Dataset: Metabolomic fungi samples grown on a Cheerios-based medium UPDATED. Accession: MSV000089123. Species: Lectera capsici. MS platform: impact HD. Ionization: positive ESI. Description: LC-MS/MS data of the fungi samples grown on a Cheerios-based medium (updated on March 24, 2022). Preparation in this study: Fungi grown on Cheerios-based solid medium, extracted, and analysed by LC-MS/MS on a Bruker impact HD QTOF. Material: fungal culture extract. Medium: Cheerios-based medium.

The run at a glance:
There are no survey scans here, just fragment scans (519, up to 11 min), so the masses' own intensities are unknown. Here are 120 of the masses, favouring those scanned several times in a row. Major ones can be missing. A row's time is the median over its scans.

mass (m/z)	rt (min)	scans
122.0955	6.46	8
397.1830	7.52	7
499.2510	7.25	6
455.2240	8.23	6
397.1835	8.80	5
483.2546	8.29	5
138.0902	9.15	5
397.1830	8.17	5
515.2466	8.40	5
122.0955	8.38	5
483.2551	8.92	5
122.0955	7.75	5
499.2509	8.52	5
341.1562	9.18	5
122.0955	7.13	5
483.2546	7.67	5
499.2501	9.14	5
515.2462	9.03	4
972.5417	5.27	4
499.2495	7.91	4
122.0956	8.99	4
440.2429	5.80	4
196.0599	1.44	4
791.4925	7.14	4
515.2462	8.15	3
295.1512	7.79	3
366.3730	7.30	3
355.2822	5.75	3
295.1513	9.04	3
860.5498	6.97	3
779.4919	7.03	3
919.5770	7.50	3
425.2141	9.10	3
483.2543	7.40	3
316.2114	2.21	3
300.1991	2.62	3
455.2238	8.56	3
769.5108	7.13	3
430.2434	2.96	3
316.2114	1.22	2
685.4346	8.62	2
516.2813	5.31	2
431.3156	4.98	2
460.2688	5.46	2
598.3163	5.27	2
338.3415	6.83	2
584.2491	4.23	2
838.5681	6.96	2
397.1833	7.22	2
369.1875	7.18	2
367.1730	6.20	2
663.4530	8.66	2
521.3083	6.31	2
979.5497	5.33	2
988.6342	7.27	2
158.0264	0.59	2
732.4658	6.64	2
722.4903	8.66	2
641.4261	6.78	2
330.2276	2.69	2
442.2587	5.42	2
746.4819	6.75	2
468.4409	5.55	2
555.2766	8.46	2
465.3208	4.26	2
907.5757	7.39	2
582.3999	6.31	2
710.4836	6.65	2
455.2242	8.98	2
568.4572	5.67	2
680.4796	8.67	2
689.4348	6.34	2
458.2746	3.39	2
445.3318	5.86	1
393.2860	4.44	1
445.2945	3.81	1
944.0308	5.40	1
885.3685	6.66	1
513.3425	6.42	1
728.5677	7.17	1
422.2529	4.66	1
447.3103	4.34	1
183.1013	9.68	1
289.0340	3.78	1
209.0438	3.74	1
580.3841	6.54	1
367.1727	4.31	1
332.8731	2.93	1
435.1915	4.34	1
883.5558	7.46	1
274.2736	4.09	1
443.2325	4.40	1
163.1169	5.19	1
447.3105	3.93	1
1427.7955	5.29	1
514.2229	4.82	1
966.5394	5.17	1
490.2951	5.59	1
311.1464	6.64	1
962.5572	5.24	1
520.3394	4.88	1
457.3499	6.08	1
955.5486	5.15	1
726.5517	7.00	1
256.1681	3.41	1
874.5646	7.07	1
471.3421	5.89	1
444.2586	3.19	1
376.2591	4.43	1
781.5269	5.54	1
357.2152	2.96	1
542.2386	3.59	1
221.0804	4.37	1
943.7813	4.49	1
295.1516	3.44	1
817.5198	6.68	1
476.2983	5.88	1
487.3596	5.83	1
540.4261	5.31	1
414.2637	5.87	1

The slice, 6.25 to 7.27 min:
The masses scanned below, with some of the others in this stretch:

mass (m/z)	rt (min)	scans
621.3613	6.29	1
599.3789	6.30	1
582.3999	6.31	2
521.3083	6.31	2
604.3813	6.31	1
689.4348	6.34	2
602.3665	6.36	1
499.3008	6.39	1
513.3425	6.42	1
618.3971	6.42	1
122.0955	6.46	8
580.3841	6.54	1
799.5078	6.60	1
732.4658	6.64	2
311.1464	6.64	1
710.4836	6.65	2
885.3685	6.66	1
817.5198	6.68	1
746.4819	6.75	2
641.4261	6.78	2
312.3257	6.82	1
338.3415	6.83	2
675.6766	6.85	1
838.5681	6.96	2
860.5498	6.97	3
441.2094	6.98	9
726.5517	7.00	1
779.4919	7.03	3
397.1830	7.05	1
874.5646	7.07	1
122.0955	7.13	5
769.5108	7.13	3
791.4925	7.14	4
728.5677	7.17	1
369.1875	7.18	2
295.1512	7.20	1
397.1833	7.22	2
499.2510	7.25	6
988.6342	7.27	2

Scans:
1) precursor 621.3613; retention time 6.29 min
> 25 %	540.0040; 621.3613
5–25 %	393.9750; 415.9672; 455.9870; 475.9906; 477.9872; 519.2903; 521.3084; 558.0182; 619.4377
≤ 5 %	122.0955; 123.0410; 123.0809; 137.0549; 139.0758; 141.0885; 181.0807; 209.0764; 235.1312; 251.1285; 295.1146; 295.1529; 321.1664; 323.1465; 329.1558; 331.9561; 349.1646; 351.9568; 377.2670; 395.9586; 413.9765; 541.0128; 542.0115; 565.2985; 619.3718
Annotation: Neutral losses: C4H8 to 565.2985. Fragments with one fitting formula: 122.0955 C8H12N+.

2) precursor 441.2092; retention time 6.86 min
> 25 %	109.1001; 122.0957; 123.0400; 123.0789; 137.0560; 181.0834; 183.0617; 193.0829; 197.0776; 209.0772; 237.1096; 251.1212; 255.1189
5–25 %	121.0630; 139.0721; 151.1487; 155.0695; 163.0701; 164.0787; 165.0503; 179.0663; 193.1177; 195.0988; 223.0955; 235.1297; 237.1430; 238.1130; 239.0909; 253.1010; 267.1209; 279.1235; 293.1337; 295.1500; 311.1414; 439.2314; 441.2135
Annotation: C20H34NaO9+; most likely C20H34O9 as [M+Na]+. No structure assigned. A better scan would help confirm this. Confidence 0.79.
Annotated peaks: 295.1500 = C14H24NaO5+ (loss of C6H10O4); 293.1337 = C14H22NaO5+ (loss of C6H12O4); 267.1209 = C14H19O5+; 255.1189 = C11H20NaO5+ (loss of C9H14O4); 239.0909 = C12H15O5+; 237.1430 = C12H22NaO3+; 235.1297 = C12H20NaO3+; 223.0955 = C12H15O4+; 197.0776 = C8H14NaO4+; 195.0988 = C9H16NaO3+; 193.1177 = C10H18NaO2+; 193.0829 = C9H14NaO3+; 183.0617 = C7H12NaO4+; 179.0663 = C8H12NaO3+; 165.0503 = C7H10NaO3+; 155.0695 = C8H11O3+; 139.0721 = C6H12NaO2+; 121.0630 = C8H9O+; 109.1001 = C8H13+

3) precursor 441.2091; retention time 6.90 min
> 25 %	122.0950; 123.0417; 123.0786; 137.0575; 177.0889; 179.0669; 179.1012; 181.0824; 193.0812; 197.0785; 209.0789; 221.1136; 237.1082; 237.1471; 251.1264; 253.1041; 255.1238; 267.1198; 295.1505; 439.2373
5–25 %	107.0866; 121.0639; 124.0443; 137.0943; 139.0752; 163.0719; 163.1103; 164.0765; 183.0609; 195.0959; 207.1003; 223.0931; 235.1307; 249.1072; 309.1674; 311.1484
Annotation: C20H34NaO9+; most likely C20H34O9 as [M+Na]+. No structure assigned. A better scan would help confirm this. Confidence 0.81.
Annotated peaks: 311.1484 = C16H23O6+; 295.1505 = C14H24NaO5+ (loss of C6H10O4); 251.1264 = C14H19O4+; 249.1072 = C12H18NaO4+ (loss of C8H16O5); 237.1471 = C14H21O3+; 223.0931 = C10H16NaO4+; 221.1136 = C11H18NaO3+; 207.1003 = C12H15O3+; 193.0812 = C9H14NaO3+; 183.0609 = C7H12NaO4+; 179.0669 = C8H12NaO3+; 163.1103 = C11H15O+; 163.0719 = C8H12NaO2+; 139.0752 = C8H11O2+; 137.0943 = C9H13O+; 121.0639 = C8H9O+

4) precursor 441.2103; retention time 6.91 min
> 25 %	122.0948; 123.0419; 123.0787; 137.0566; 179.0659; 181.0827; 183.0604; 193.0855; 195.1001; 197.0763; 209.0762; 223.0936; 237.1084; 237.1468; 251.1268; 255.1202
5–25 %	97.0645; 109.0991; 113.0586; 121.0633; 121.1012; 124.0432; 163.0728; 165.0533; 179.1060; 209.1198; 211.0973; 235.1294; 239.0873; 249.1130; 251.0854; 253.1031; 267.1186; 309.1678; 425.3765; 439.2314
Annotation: C20H34NaO9+; most likely C20H34O9 as [M+Na]+. No structure assigned. A better scan would help confirm this. Confidence 0.80.
Annotated peaks: 267.1186 = C12H20NaO5+ (loss of C8H14O4); 253.1031 = C11H18NaO5+ (loss of C9H16O4); 251.1268 = C14H19O4+; 239.0873 = C10H16NaO5+; 237.1468 = C14H21O3+; 235.1294 = C12H20NaO3+; 197.0763 = C8H14NaO4+; 195.1001 = C11H15O3+; 193.0855 = C11H13O3+; 183.0604 = C7H12NaO4+; 179.1060 = C11H15O2+; 179.0659 = C8H12NaO3+; 165.0533 = C9H9O3+; 163.0728 = C8H12NaO2+; 121.1012 = C9H13+; 121.0633 = C8H9O+; 113.0586 = C6H9O2+; 97.0645 = C6H9O+

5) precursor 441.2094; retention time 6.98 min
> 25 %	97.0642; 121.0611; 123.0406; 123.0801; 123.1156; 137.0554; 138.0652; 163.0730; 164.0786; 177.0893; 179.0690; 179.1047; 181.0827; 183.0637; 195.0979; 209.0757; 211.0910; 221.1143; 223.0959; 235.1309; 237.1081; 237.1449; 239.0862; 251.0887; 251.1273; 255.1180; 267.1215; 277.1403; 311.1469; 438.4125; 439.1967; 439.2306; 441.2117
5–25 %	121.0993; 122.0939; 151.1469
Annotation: Ion formula probably C20H34NaO9+. A better scan would help confirm this. Confidence 0.77.
Annotated peaks: 441.2117 = C20H34NaO9+ (precursor); 277.1403 = C14H22NaO4+ (loss of C6H12O5); 267.1215 = C14H19O5+; 255.1180 = C11H20NaO5+ (loss of C9H14O4); 251.1273 = C14H19O4+; 251.0887 = C11H16NaO5+ (loss of C9H18O4); 239.0862 = C10H16NaO5+; 237.1449 = C12H22NaO3+; 223.0959 = C12H15O4+; 195.0979 = C9H16NaO3+; 183.0637 = C9H11O4+; 179.1047 = C11H15O2+; 179.0690 = C10H11O3+; 177.0893 = C11H13O2+; 163.0730 = C8H12NaO2+; 151.1469 = C11H19+; 123.1156 = C9H15+; 121.0611 = C6H10NaO+; 97.0642 = C6H9O+

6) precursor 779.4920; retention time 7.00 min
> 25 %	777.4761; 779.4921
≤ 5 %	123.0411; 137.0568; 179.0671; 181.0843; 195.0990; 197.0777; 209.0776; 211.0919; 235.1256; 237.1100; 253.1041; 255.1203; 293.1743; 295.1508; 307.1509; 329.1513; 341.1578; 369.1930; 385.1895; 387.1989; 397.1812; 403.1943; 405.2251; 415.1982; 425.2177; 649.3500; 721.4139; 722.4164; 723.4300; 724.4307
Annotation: Ion formula probably C43H71O12+. A better scan would help confirm this.

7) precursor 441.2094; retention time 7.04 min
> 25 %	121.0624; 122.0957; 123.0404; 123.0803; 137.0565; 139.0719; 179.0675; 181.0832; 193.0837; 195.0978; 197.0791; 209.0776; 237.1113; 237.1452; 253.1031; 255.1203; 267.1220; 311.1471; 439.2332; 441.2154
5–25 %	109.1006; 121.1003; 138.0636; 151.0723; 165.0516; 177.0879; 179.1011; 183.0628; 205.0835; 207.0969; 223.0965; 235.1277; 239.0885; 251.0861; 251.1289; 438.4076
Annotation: C20H34NaO9+; most likely C20H34O9 as [M+Na]+. No structure assigned. A better scan would help confirm this. Confidence 0.80.
Annotated peaks: 267.1220 = C14H19O5+; 253.1031 = C11H18NaO5+ (loss of C9H16O4); 251.0861 = C11H16NaO5+ (loss of C9H18O4); 237.1452 = C12H22NaO3+; 235.1277 = C12H20NaO3+; 223.0965 = C12H15O4+; 207.0969 = C10H16NaO3+; 197.0791 = C10H13O4+; 195.0978 = C9H16NaO3+; 179.0675 = C8H12NaO3+; 177.0879 = C9H14NaO2+; 165.0516 = C7H10NaO3+; 151.0723 = C7H12NaO2+; 139.0719 = C6H12NaO2+; 121.1003 = C9H13+; 121.0624 = C6H10NaO+; 109.1006 = C8H13+

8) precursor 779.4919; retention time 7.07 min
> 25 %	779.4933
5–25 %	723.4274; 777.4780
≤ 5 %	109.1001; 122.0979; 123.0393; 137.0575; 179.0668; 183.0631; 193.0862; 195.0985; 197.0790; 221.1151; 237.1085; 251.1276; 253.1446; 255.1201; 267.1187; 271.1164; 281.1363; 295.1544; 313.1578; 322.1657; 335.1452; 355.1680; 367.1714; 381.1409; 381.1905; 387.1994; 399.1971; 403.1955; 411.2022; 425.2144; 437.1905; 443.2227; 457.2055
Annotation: Ion formula probably C43H71O12+. A better scan would help confirm this. Confidence 0.50.
Chance of each structure for C43H70O12 [M+H]+: 19% Trinactin, CCC1CC2CCC(O2)C(C)C(=O)OC(CC)CC2CCC(O2)C(C)C(=O)OC(CC)CC2CCC(O2)C(C)C(=O)OC(C)CC2CCC(O2)C(C)C(=O)O1; 17% CCC1CC2CCC(O2)C(C)C(=O)OC(C)CC2CCC(O2)C(C)C(=O)OC(C(C)C)CC2CCC(O2)C(C)C(=O)OC(C)CC2CCC(O2)C(C)C(=O)O1; 64% not listed
Annotated peaks: 779.4933 = C43H71O12+ (precursor); 723.4274 = C39H63O12+ (loss of C4H8); 457.2055 = C22H33O10+; 443.2227 = C22H35O9+; 425.2144 = C22H33O8+; 403.1955 = C19H31O9+; 399.1971 = C20H31O8+; 387.1994 = C19H31O8+; 381.1905 = C20H29O7+; 367.1714 = C19H27O7+; 355.1680 = C25H23O2+; 335.1452 = C18H23O6+; 313.1578 = C23H21O+; 295.1544 = C16H23O5+; 281.1363 = C15H21O5+; 271.1164 = C13H19O6+; 255.1201 = C13H19O5+; 251.1276 = C14H19O4+; 221.1151 = C13H17O3+; 197.0790 = C10H13O4+; 193.0862 = C11H13O3+; 183.0631 = C9H11O4+; 109.1001 = C8H13+

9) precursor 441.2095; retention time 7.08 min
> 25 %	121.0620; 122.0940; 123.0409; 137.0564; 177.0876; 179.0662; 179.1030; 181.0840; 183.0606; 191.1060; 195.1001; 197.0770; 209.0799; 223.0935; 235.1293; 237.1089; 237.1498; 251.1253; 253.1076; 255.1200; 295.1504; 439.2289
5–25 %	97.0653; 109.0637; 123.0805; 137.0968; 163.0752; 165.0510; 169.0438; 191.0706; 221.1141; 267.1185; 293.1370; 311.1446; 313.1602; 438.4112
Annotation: C20H34NaO9+; most likely C20H34O9 as [M+Na]+. No structure assigned. A better scan would help confirm this. Confidence 0.80.
Annotated peaks: 313.1602 = C14H26NaO6+ (loss of C6H8O3); 311.1446 = C14H24NaO6+ (loss of C6H10O3); 295.1504 = C14H24NaO5+ (loss of C6H10O4); 267.1185 = C12H20NaO5+ (loss of C8H14O4); 235.1293 = C12H20NaO3+; 221.1141 = C11H18NaO3+; 197.0770 = C8H14NaO4+; 195.1001 = C11H15O3+; 191.1060 = C12H15O2+; 191.0706 = C11H11O3+; 183.0606 = C7H12NaO4+; 179.1030 = C9H16NaO2+; 179.0662 = C8H12NaO3+; 177.0876 = C9H14NaO2+; 165.0510 = C7H10NaO3+; 163.0752 = C10H11O2+; 121.0620 = C6H10NaO+; 109.0637 = C7H9O+; 97.0653 = C6H9O+

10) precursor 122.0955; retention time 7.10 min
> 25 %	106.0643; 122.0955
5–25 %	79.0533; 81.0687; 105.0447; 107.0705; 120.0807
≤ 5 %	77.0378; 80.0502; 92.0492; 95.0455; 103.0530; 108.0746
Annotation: C8H12N+; most likely C8H11N as [M+H]+. No structure assigned. Confidence 0.89.
Chance of each structure for C8H11N [M+H]+: 21% 2,4,6-Trimethylpyridine, Cc1cc(C)nc(C)c1; 4% 3,5-Xylidine, Cc1cc(C)cc(N)c1; 3% 2,3-Xylidine, Cc1cccc(N)c1C; 3% 2,4-Dimethylaniline, Cc1ccc(N)c(C)c1; 69% not listed
Annotated peaks: 122.0955 = C8H12N+ (precursor); 106.0643 = C7H8N+ (loss of CH4); 92.0492 = C6H6N+ (loss of C2H6); 81.0687 = C6H9+ (loss of C2H3N); 80.0502 = C5H6N+ (loss of C3H6); 79.0533 = C6H7+ (loss of C2H5N); 77.0378 = C6H5+ (loss of C2H7N)

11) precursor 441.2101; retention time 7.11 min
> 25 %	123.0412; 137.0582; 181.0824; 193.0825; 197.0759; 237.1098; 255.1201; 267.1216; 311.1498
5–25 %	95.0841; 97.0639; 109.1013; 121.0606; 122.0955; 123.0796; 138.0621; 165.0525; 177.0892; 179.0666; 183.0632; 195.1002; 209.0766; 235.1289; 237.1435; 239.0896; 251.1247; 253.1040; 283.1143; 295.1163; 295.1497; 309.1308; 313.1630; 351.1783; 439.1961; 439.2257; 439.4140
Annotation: C20H34NaO9+; most likely C20H34O9 as [M+Na]+. No structure assigned. A better scan would help confirm this. Confidence 0.72.
Annotated peaks: 313.1630 = C16H25O6+ (loss of C4H9NaO3); 309.1308 = C14H22NaO6+ (loss of C6H12O3); 295.1497 = C14H24NaO5+ (loss of C6H10O4); 267.1216 = C14H19O5+; 239.0896 = C12H15O5+; 237.1435 = C12H22NaO3+; 235.1289 = C12H20NaO3+; 197.0759 = C8H14NaO4+; 195.1002 = C11H15O3+; 193.0825 = C9H14NaO3+; 183.0632 = C9H11O4+; 179.0666 = C8H12NaO3+; 177.0892 = C11H13O2+; 121.0606 = C6H10NaO+; 109.1013 = C8H13+; 97.0639 = C6H9O+; 95.0841 = C7H11+

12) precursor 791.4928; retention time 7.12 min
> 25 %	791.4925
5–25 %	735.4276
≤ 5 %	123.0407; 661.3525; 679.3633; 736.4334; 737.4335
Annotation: Ion formula probably C42H72NaO12+. A better scan would help confirm this. Confidence 0.70.
Annotated peaks: 791.4925 = C42H72NaO12+ (precursor); 735.4276 = C38H64NaO12+ (loss of C4H8); 679.3633 = C34H56NaO12+ (loss of C8H16); 661.3525 = C34H54NaO11+ (loss of C8H18O)

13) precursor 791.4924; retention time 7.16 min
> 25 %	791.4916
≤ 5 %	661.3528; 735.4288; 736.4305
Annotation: Ion formula probably C42H72NaO12+. A better scan would help confirm this. Confidence 0.75.
Annotated peaks: 791.4916 = C42H72NaO12+ (precursor); 735.4288 = C38H64NaO12+ (loss of C4H8); 661.3528 = C34H54NaO11+ (loss of C8H18O)

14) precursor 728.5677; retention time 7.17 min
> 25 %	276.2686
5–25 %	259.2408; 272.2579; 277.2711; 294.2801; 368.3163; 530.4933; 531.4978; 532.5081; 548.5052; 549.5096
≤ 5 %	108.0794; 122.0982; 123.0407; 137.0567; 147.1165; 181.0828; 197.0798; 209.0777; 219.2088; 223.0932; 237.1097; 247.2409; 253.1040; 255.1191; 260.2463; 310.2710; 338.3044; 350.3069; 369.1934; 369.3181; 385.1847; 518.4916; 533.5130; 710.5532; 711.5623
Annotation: [M+H]+ of HexCer 35:2;O3, C41H77NO9. Confidence 0.94.
Annotated peaks: 710.5532 = C41H76NO8+ (loss of H2O); 532.5081 = C35H66NO2+ (loss of C6H12O7); 530.4933 = C35H64NO2+ (loss of C6H14O7); 368.3163 = C22H42NO3+; 338.3044 = C21H40NO2+; 276.2686 = C19H34N+; 272.2579 = C16H34NO2+; 259.2408 = C19H31+; 247.2409 = C18H31+

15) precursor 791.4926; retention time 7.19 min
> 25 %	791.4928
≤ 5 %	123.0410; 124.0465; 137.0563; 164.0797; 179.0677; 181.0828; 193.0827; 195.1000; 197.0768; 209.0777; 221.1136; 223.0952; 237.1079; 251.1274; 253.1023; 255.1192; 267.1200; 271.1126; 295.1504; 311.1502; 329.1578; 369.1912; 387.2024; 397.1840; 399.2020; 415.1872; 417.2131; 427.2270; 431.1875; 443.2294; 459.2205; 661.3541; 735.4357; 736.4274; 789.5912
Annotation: Ion formula probably C42H72NaO12+. A better scan would help confirm this. Confidence 0.74.
Annotated peaks: 791.4928 = C42H72NaO12+ (precursor); 736.4274 = C38H65NaO12+•; 661.3541 = C34H54NaO11+ (loss of C8H18O); 399.2020 = C20H31O8+; 369.1912 = C19H29O7+; 329.1578 = C16H25O7+; 271.1126 = C11H20NaO6+; 255.1192 = C11H20NaO5+; 253.1023 = C11H18NaO5+; 251.1274 = C14H19O4+; 223.0952 = C12H15O4+; 221.1136 = C11H18NaO3+; 197.0768 = C8H14NaO4+; 195.1000 = C11H15O3+; 193.0827 = C9H14NaO3+; 179.0677 = C8H12NaO3+

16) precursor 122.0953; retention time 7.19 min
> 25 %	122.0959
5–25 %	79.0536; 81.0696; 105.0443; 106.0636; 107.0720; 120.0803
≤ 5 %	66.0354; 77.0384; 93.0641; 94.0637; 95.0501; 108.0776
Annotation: C8H12N+; most likely C8H11N as [M+H]+. No structure assigned. Confidence 0.89.
Chance of each structure for C8H11N [M+H]+: 21% 2,4,6-Trimethylpyridine, Cc1cc(C)nc(C)c1; 4% 3,5-Xylidine, Cc1cc(C)cc(N)c1; 3% 2,3-Xylidine, Cc1cccc(N)c1C; 3% 2,4-Dimethylaniline, Cc1ccc(N)c(C)c1; 69% not listed
Annotated peaks: 122.0959 = C8H12N+ (precursor); 107.0720 = C7H9N+•; 106.0636 = C7H8N+ (loss of CH4); 94.0637 = C6H8N+ (loss of C2H4); 81.0696 = C6H9+ (loss of C2H3N); 79.0536 = C6H7+ (loss of C2H5N); 77.0384 = C6H5+ (loss of C2H7N)

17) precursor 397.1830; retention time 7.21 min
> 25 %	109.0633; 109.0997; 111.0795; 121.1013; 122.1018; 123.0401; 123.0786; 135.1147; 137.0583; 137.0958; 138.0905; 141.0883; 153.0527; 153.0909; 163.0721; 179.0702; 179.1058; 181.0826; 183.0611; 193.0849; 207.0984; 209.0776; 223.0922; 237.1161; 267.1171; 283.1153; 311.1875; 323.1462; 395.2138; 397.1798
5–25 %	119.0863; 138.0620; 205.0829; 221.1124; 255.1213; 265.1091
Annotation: C18H30NaO8+; most likely C18H30O8 as [M+Na]+. No structure assigned. A better scan would help confirm this. Confidence 0.84.
Annotated peaks: 397.1798 = C18H30NaO8+ (precursor); 267.1171 = C12H20NaO5+ (loss of C6H10O3); 255.1213 = C13H19O5+ (loss of C5H11NaO3); 223.0922 = C10H16NaO4+ (loss of C8H14O4); 221.1124 = C11H18NaO3+ (loss of C7H12O5); 207.0984 = C10H16NaO3+ (loss of C8H14O5); 205.0829 = C10H14NaO3+ (loss of C8H16O5); 193.0849 = C11H13O3+; 183.0611 = C7H12NaO4+; 179.1058 = C11H15O2+; 179.0702 = C10H11O3+; 163.0721 = C8H12NaO2+; 153.0909 = C9H13O2+; 153.0527 = C8H9O3+; 141.0883 = C6H14NaO2+; 137.0958 = C9H13O+; 121.1013 = C9H13+; 111.0795 = C7H11O+; 109.0997 = C8H13+; 109.0633 = C7H9O+

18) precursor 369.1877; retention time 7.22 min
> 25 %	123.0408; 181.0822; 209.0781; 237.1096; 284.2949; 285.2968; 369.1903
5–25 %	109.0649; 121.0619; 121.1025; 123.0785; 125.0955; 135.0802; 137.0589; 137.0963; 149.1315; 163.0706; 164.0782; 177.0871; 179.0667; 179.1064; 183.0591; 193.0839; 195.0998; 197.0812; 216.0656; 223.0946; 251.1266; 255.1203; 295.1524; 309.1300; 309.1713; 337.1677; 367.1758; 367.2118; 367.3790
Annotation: Ion formula probably C19H29O7+. The call may need more than this one scan. Some main peaks are unassigned, so the spectrum may be mixed.

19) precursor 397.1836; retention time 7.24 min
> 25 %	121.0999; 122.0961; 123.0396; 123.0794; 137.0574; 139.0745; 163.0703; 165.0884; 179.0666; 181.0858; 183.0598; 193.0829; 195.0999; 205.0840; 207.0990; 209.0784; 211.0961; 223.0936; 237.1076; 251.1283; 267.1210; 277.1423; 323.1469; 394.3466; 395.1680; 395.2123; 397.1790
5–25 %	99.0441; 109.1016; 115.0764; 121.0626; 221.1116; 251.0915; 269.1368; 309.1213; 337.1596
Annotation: C18H30NaO8+; most likely C18H30O8 as [M+Na]+. No structure assigned. A better scan would help confirm this. Confidence 0.84.
Annotated peaks: 397.1790 = C18H30NaO8+ (precursor); 337.1596 = C16H26NaO6+ (loss of C2H4O2); 277.1423 = C16H21O4+; 269.1368 = C14H21O5+ (loss of C4H9NaO3); 267.1210 = C14H19O5+; 251.1283 = C14H19O4+; 211.0961 = C11H15O4+ (loss of C7H15NaO4); 205.0840 = C12H13O3+; 195.0999 = C11H15O3+; 193.0829 = C9H14NaO3+; 179.0666 = C8H12NaO3+; 165.0884 = C8H14NaO2+; 139.0745 = C8H11O2+; 121.0999 = C9H13+; 121.0626 = C6H10NaO+; 109.1016 = C8H13+; 99.0441 = C5H7O2+

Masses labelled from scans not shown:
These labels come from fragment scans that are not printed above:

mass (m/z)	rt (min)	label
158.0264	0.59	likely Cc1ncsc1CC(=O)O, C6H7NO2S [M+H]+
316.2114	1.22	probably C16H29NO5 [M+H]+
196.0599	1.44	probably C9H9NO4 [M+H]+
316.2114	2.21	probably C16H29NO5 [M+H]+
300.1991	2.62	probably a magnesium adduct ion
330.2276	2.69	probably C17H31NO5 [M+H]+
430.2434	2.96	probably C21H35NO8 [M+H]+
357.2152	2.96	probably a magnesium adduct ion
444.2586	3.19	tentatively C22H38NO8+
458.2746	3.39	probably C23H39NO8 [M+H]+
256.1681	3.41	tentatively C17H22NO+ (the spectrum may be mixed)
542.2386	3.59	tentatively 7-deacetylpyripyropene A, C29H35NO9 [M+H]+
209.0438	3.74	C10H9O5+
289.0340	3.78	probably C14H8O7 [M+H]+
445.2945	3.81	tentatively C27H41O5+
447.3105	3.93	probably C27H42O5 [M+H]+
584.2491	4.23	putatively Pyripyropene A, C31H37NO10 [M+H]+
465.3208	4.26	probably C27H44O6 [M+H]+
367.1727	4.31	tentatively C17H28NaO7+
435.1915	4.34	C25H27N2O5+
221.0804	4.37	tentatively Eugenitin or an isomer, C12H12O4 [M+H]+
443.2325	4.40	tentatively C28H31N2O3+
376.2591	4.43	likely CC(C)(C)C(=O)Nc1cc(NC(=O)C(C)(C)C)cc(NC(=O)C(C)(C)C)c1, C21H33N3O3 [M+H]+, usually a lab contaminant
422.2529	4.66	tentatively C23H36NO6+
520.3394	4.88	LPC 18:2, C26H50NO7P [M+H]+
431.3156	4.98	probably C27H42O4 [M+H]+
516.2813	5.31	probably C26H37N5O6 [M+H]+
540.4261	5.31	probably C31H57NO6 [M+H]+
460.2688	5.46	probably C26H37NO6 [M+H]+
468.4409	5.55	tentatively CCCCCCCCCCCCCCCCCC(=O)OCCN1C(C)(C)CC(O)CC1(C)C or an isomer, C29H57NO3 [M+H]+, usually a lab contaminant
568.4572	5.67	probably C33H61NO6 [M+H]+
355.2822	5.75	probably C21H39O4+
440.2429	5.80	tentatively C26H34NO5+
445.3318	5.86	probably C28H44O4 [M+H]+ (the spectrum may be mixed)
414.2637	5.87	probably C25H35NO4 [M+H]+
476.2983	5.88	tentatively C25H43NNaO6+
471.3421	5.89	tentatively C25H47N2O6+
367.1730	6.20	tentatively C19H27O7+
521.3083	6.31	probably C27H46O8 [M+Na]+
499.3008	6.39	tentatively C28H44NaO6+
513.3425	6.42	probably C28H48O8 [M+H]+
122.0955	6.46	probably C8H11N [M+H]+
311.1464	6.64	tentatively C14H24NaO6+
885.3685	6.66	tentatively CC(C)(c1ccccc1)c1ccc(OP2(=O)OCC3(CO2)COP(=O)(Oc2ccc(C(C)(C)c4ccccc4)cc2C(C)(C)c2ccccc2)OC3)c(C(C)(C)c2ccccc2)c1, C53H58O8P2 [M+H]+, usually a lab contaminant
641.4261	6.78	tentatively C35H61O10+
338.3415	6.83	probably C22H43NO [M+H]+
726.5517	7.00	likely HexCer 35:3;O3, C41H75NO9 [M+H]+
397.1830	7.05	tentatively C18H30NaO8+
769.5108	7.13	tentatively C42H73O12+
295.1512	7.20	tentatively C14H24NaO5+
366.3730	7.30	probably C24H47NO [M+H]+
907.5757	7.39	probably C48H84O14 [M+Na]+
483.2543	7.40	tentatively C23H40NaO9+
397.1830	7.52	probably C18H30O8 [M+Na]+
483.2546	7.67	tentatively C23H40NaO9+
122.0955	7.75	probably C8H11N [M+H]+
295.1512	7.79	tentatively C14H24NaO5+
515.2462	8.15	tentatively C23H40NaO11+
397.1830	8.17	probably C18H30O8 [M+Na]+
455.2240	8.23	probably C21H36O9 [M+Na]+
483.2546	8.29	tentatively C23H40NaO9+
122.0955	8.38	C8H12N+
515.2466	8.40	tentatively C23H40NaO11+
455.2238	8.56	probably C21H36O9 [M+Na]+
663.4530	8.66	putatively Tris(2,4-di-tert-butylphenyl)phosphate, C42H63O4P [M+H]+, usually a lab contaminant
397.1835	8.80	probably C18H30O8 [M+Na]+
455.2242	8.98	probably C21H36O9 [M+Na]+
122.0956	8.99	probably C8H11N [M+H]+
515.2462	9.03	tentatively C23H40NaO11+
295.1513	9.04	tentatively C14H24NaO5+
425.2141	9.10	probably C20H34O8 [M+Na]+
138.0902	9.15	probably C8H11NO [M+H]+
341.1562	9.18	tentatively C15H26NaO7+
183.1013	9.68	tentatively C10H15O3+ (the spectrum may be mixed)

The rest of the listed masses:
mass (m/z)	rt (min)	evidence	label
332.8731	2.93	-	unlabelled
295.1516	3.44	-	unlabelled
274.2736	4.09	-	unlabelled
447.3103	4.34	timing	probably [M+H-H2O]+ of the molecule that gives 465.3208 (C27H44O6)
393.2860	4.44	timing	probably [M+NH4]+ of the molecule that gives 376.2591 (C21H33N3O3), usually a lab contaminant
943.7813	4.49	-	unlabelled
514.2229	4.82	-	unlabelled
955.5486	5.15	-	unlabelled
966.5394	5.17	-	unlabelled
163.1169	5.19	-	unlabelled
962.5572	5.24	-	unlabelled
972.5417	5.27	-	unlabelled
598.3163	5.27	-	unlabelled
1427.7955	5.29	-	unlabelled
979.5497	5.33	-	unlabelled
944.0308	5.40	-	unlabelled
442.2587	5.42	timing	probably [M+H-H2O]+ of the molecule that gives 460.2688 (C26H37NO6)
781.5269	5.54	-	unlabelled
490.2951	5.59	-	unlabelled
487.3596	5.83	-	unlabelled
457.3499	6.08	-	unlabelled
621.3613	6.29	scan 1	unlabelled
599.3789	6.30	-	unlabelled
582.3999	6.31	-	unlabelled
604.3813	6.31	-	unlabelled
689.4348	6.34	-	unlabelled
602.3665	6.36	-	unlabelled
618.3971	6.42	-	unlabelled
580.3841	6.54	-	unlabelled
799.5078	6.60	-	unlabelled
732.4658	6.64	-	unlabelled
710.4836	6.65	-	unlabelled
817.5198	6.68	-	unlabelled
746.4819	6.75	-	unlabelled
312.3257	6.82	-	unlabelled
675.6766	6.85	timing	probably [2M+H]+ of the molecule that gives 338.3415 (C22H43NO)
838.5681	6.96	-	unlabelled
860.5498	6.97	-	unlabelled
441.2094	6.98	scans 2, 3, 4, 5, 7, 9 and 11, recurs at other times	probably C20H34O9 [M+Na]+ (perhaps background, or a peak's tail)
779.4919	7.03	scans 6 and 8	tentatively C43H71O12+
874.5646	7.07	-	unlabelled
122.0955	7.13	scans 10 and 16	probably C8H11N [M+H]+
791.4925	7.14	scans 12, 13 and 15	tentatively C42H72NaO12+
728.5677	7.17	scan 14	HexCer 35:2;O3, C41H77NO9 [M+H]+
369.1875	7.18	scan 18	tentatively C19H29O7+ (the spectrum may be mixed)
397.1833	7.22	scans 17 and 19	probably C18H30O8 [M+Na]+
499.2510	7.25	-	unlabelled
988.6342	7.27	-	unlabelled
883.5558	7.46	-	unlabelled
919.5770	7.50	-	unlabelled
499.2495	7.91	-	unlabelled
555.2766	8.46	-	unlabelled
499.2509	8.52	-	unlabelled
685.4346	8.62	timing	probably [M+Na]+ of the molecule that gives 663.4530 (putatively Tris(2,4-di-tert-butylphenyl)phosphate), usually a lab contaminant
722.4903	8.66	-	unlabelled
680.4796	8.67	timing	probably [M+NH4]+ of the molecule that gives 663.4530 (putatively Tris(2,4-di-tert-butylphenyl)phosphate), usually a lab contaminant
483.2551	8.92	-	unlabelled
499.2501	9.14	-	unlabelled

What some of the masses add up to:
- At 4.26 min, 2 masses probably come from one molecule, C27H44O6: 465.3208 [M+H]+ and 447.3103 [M+H-H2O]+.
- At 4.43 min, 2 masses probably come from one molecule, likely CC(C)(C)C(=O)Nc1cc(NC(=O)C(C)(C)C)cc(NC(=O)C(C)(C)C)c1 (C21H33N3O3), usually a lab contaminant: 376.2591 [M+H]+ and 393.2860 [M+NH4]+.
- At 5.46 min, 2 masses probably come from one molecule, C26H37NO6: 460.2688 [M+H]+ and 442.2587 [M+H-H2O]+.
- At 6.83 min, 2 masses probably come from one molecule, C22H43NO: 338.3415 [M+H]+ and 675.6766 [2M+H]+.
- At 8.66 min, 3 masses probably come from one molecule, putatively Tris(2,4-di-tert-butylphenyl)phosphate (C42H63O4P), usually a lab contaminant: 663.4530 [M+H]+, 685.4346 [M+Na]+ and 680.4796 [M+NH4]+.